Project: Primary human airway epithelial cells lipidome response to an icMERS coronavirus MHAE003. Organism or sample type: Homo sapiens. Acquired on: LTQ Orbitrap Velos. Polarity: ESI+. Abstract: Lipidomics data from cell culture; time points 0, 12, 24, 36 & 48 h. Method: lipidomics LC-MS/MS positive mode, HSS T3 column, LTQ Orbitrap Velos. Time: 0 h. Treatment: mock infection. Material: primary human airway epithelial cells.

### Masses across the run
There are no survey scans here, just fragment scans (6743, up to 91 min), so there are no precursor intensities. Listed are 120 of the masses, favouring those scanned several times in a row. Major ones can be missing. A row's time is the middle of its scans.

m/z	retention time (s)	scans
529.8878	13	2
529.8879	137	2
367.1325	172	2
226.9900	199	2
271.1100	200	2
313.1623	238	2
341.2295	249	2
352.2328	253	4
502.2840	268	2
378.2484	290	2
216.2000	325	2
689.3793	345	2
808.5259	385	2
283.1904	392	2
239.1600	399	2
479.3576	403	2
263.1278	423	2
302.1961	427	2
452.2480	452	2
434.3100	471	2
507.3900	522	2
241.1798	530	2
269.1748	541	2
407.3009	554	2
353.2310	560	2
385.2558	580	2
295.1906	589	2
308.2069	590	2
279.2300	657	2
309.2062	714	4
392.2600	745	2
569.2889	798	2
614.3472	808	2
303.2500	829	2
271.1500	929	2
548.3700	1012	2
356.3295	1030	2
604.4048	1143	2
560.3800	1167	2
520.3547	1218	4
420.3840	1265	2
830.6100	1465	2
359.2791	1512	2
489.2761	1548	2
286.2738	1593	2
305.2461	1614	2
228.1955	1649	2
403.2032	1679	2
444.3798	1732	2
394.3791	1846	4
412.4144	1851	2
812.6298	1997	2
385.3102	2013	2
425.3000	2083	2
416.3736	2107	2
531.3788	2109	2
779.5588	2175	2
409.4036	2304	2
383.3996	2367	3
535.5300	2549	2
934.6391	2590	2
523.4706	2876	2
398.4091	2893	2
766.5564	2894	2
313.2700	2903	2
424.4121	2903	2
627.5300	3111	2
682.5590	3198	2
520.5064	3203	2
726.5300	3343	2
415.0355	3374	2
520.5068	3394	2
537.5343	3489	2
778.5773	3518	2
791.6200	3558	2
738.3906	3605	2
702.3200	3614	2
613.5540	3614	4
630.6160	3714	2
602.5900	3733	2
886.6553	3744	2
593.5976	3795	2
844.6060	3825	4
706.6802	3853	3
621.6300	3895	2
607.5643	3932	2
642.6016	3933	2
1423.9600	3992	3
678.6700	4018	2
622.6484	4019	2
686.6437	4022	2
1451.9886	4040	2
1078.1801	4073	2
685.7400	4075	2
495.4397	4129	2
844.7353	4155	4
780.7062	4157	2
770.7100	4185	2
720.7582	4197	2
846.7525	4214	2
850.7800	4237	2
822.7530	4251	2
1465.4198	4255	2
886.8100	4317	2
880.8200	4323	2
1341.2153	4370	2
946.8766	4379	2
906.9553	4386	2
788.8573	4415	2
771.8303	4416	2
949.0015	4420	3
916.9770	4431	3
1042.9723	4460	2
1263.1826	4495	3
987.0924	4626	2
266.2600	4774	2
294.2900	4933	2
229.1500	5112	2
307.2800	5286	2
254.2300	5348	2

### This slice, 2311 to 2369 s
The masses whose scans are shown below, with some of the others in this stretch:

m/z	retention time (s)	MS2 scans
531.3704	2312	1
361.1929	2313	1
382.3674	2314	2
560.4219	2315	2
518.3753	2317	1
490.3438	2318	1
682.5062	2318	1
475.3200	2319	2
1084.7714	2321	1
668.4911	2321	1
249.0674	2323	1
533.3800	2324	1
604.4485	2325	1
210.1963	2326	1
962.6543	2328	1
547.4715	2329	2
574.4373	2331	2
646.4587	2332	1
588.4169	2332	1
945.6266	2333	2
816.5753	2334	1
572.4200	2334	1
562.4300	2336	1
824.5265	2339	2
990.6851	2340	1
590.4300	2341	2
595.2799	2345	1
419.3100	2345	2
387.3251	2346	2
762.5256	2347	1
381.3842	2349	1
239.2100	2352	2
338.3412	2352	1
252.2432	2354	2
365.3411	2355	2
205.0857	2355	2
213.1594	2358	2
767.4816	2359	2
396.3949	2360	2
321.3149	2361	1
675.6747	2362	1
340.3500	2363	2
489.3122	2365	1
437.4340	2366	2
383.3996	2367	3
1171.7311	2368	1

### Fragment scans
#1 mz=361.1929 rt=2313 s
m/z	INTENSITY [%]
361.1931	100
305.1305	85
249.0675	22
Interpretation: Ion C21H30O3P+, likely [M+H]+ of C21H29O3P; structure open. Estimated probability 0.70.
Candidates for C21H29O3P [M+H]+, with the chance of each:
CC(C)(C)c1ccc(OP(C)(=O)Oc2ccc(C(C)(C)C)cc2)cc1 0.20
CC(C)(C)c1ccccc1OP(C)(=O)Oc1ccccc1C(C)(C)C (in silico) 0.04
none of these 0.76
Peaks:
361.1931 precursor
305.1305 C17H22O3P+
249.0675 C13H14O3P+

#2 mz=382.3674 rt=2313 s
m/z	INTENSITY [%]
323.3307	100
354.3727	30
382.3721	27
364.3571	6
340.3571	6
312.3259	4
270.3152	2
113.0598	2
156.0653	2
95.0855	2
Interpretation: Ion C24H48NO2+, likely [M+H]+ of C24H47NO2; structure open. Estimated probability 0.94.
Peaks:
382.3721 precursor
364.3571 C24H46NO+
354.3727 C23H48NO+
340.3571 C22H46NO+
323.3307 C22H43O+
312.3259 C20H42NO+

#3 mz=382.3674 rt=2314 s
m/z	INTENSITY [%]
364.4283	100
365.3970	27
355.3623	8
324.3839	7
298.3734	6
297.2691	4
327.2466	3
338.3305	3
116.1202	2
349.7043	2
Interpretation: The ion is C24H48NO2+. This scan alone may not settle the call. Much of the strong signal is not assigned to this ion.

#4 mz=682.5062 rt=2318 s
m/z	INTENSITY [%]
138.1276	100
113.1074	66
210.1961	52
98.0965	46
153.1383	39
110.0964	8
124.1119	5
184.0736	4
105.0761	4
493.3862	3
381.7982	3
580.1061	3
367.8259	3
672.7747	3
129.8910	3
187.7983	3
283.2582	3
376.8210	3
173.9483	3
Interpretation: Small ions: 153.1383 C9H17N2+, 138.1276 C9H16N+, 113.1074 C6H13N2+, 110.0964 C7H12N+, 98.0965 C6H12N+.

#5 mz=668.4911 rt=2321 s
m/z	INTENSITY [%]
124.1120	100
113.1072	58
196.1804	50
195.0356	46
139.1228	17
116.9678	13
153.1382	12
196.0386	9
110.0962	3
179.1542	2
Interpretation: Small ions: 153.1382 C9H17N2+, 139.1228 C8H15N2+, 124.1120 C8H14N+, 113.1072 C6H13N2+.

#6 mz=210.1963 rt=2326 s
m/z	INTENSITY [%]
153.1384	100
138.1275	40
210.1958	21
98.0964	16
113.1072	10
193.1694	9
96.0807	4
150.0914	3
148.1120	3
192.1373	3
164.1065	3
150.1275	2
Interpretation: Ion C12H24N3+, likely [M+H]+ of C12H23N3; structure open. Estimated probability 0.85.
Peaks:
210.1958 precursor
193.1694 C12H21N2+
153.1384 C9H17N2+
138.1275 C9H16N+
113.1072 C6H13N2+
98.0964 C6H12N+
96.0807 C6H10N+

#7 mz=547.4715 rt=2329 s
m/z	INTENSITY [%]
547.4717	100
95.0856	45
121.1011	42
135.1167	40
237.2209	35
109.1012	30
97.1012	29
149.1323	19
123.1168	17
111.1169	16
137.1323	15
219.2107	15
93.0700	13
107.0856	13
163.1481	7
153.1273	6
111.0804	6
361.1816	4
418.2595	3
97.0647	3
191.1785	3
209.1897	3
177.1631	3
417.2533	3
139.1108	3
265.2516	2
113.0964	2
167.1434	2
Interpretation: Ion C35H63O4+, likely [M+H-H2O]+ of C35H64O5; structure open. Estimated probability 0.91.
Peaks:
547.4717 precursor
265.2516 C18H33O+
237.2209 C16H29O+
219.2107 C16H27+
209.1897 C14H25O+
191.1785 C14H23+
177.1631 C13H21+
167.1434 C11H19O+
163.1481 C12H19+
153.1273 C10H17O+
149.1323 C11H17+
139.1108 C9H15O+
137.1323 C10H17+
135.1167 C10H15+
123.1168 C9H15+
121.1011 C9H13+
113.0964 C7H13O+
111.1169 C8H15+
111.0804 C7H11O+
109.1012 C8H13+
107.0856 C8H11+
97.1012 C7H13+
97.0647 C6H9O+
95.0856 C7H11+
93.0700 C7H9+

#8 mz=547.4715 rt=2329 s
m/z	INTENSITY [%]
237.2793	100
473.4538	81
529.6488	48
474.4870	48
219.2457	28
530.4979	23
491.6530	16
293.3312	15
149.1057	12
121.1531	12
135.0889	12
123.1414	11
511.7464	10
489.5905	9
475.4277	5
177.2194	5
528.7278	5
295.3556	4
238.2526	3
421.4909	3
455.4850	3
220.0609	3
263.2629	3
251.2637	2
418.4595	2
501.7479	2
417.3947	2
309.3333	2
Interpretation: The ion is C35H63O4+. This scan alone may not settle the call.

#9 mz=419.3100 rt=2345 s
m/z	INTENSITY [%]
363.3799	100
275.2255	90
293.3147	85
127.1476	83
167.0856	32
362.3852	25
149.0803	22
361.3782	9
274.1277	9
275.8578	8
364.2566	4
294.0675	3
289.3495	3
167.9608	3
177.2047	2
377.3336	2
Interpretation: Best ion formula, uncertain: C18H35N12+. This scan alone may not settle the call. Much of the strong signal is not assigned to this ion.

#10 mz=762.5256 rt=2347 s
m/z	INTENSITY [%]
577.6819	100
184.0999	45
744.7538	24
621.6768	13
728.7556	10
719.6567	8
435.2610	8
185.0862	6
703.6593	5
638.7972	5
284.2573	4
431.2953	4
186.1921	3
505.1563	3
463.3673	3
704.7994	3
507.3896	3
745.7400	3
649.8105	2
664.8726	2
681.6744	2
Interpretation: Best ion formula, uncertain: C40H77NO10P+. This scan alone may not settle the call. Much of the strong signal is not assigned to this ion.

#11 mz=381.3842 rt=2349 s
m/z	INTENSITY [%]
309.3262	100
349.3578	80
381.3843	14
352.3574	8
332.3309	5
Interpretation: Best ion formula, uncertain: C24H49N2O+. This scan alone may not settle the call. Estimated probability 0.69.
Peaks:
381.3843 precursor
352.3574 C23H46NO+
349.3578 C23H45N2+
332.3309 C23H42N+
309.3262 C20H41N2+

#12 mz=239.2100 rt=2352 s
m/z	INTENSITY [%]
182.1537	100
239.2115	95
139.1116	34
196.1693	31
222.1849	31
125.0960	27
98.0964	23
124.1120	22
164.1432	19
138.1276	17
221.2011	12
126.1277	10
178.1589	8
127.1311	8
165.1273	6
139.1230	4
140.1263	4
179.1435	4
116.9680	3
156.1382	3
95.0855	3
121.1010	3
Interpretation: Ion C14H27N2O+, likely [M+H]+ of C14H26N2O; structure open. Estimated probability 0.71.
Peaks:
239.2115 precursor
222.1849 C14H24NO+
221.2011 C14H25N2+
196.1693 C12H22NO+
182.1537 C11H20NO+
178.1589 C12H20N+
165.1273 C11H17O+
164.1432 C11H18N+
139.1230 C8H15N2+
139.1116 C9H15O+
138.1276 C9H16N+
126.1277 C8H16N+
125.0960 C8H13O+
124.1120 C8H14N+
98.0964 C6H12N+

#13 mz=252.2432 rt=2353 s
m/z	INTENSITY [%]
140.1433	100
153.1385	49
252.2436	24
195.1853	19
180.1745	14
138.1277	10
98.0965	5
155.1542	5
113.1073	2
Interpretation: Ion C15H30N3+, likely [M+H]+ of C15H29N3; structure open. Estimated probability 0.98.
Peaks:
252.2436 precursor
195.1853 C12H23N2+
180.1745 C12H22N+
155.1542 C9H19N2+
153.1385 C9H17N2+
140.1433 C9H18N+
138.1277 C9H16N+
98.0965 C6H12N+

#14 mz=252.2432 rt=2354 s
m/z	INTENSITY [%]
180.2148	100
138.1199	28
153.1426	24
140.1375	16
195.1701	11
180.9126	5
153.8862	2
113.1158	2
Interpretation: The ion is C15H30N3+. This scan alone may not settle the call. Much of the strong signal is not assigned to this ion.

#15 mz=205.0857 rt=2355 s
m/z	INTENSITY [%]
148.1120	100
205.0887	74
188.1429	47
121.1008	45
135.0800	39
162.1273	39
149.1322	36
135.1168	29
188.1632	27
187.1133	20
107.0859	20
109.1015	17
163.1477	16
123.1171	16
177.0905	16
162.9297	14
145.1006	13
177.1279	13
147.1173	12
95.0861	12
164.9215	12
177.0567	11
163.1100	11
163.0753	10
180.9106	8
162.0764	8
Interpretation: The ion is C12H13O3+. This scan alone may not settle the call.

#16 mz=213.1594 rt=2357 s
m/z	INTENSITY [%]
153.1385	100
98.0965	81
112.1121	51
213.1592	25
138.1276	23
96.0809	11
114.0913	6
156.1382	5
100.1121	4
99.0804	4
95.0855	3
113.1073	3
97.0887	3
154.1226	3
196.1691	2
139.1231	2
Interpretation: Ion C11H21N2O2+, likely [M+H]+ of C11H20N2O2; structure open. Estimated probability 0.90.
Peaks:
213.1592 precursor
156.1382 C9H18NO+
153.1385 C9H17N2+
138.1276 C9H16N+
114.0913 C6H12NO+
112.1121 C7H14N+
98.0965 C6H12N+
96.0809 C6H10N+

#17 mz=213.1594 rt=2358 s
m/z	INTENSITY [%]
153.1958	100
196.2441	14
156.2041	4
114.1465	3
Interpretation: The ion is C11H21N2O2+. This scan alone may not settle the call. Much of the strong signal is not assigned to this ion.

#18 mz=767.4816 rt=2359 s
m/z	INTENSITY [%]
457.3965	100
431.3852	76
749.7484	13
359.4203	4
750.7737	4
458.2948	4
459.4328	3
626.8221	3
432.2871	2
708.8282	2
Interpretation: Best ion formula, uncertain: C40H73NaO10P+.
Peaks:
431.3852 C27H52NaO2+

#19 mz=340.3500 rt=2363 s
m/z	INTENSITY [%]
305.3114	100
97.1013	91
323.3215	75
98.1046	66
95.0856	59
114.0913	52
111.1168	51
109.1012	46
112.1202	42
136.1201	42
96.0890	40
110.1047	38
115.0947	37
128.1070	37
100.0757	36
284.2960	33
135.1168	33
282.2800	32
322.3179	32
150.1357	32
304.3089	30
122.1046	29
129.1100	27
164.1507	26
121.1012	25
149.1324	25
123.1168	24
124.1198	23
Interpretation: Small ions: 135.1168 C10H15+, 123.1168 C9H15+, 121.1012 C9H13+, 111.1168 C8H15+, 109.1012 C8H13+, 97.1013 C7H13+, 95.0856 C7H11+.

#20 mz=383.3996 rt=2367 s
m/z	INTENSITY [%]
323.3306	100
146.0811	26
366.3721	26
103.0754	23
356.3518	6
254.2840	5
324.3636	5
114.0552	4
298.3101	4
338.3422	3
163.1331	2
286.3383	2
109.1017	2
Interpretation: Ion C24H51N2O+, likely [M+H]+ of C24H50N2O; structure open. Estimated probability 0.92.
Peaks:
366.3721 C24H48NO+
324.3636 C22H46N+
323.3306 C22H43O+
254.2840 C17H36N+

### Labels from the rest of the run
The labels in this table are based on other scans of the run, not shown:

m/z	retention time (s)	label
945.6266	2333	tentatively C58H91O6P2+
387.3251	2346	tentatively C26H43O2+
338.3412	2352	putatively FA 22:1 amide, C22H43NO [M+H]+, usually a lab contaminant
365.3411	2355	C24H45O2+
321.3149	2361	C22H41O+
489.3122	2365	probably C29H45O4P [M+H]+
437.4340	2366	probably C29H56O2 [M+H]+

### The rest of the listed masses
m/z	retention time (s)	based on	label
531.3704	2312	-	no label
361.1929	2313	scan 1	probably C21H29O3P [M+H]+
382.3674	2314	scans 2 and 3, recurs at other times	probably C24H47NO2 [M+H]+ (perhaps background, or a peak's tail)
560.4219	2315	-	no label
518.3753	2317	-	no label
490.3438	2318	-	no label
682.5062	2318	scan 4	no label
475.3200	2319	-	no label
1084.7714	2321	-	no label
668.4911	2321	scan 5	no label
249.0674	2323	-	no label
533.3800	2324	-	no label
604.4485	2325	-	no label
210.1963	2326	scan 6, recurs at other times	probably C12H23N3 [M+H]+ (perhaps background, or a peak's tail)
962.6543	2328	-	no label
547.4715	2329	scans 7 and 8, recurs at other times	probably C35H64O5 [M+H-H2O]+ (perhaps background, or a peak's tail)
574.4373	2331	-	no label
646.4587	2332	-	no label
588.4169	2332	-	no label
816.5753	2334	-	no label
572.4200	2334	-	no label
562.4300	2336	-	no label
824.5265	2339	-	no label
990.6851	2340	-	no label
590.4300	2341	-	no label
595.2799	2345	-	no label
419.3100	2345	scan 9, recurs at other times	tentatively C18H35N12+ (the spectrum may be mixed) (perhaps background, or a peak's tail)
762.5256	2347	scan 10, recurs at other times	tentatively C40H77NO10P+ (the spectrum may be mixed) (perhaps background, or a peak's tail)
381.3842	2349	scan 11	tentatively C24H49N2O+
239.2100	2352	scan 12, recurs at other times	probably C14H26N2O [M+H]+ (perhaps background, or a peak's tail)
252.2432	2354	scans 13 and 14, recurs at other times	probably C15H29N3 [M+H]+ (perhaps background, or a peak's tail)
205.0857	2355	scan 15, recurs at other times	probably C12H13O3+ (perhaps background, or a peak's tail)
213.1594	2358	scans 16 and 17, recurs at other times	probably C11H20N2O2 [M+H]+ (perhaps background, or a peak's tail)
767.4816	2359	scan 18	tentatively C40H73NaO10P+
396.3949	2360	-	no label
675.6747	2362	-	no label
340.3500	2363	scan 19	no label
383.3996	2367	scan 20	probably C24H50N2O [M+H]+
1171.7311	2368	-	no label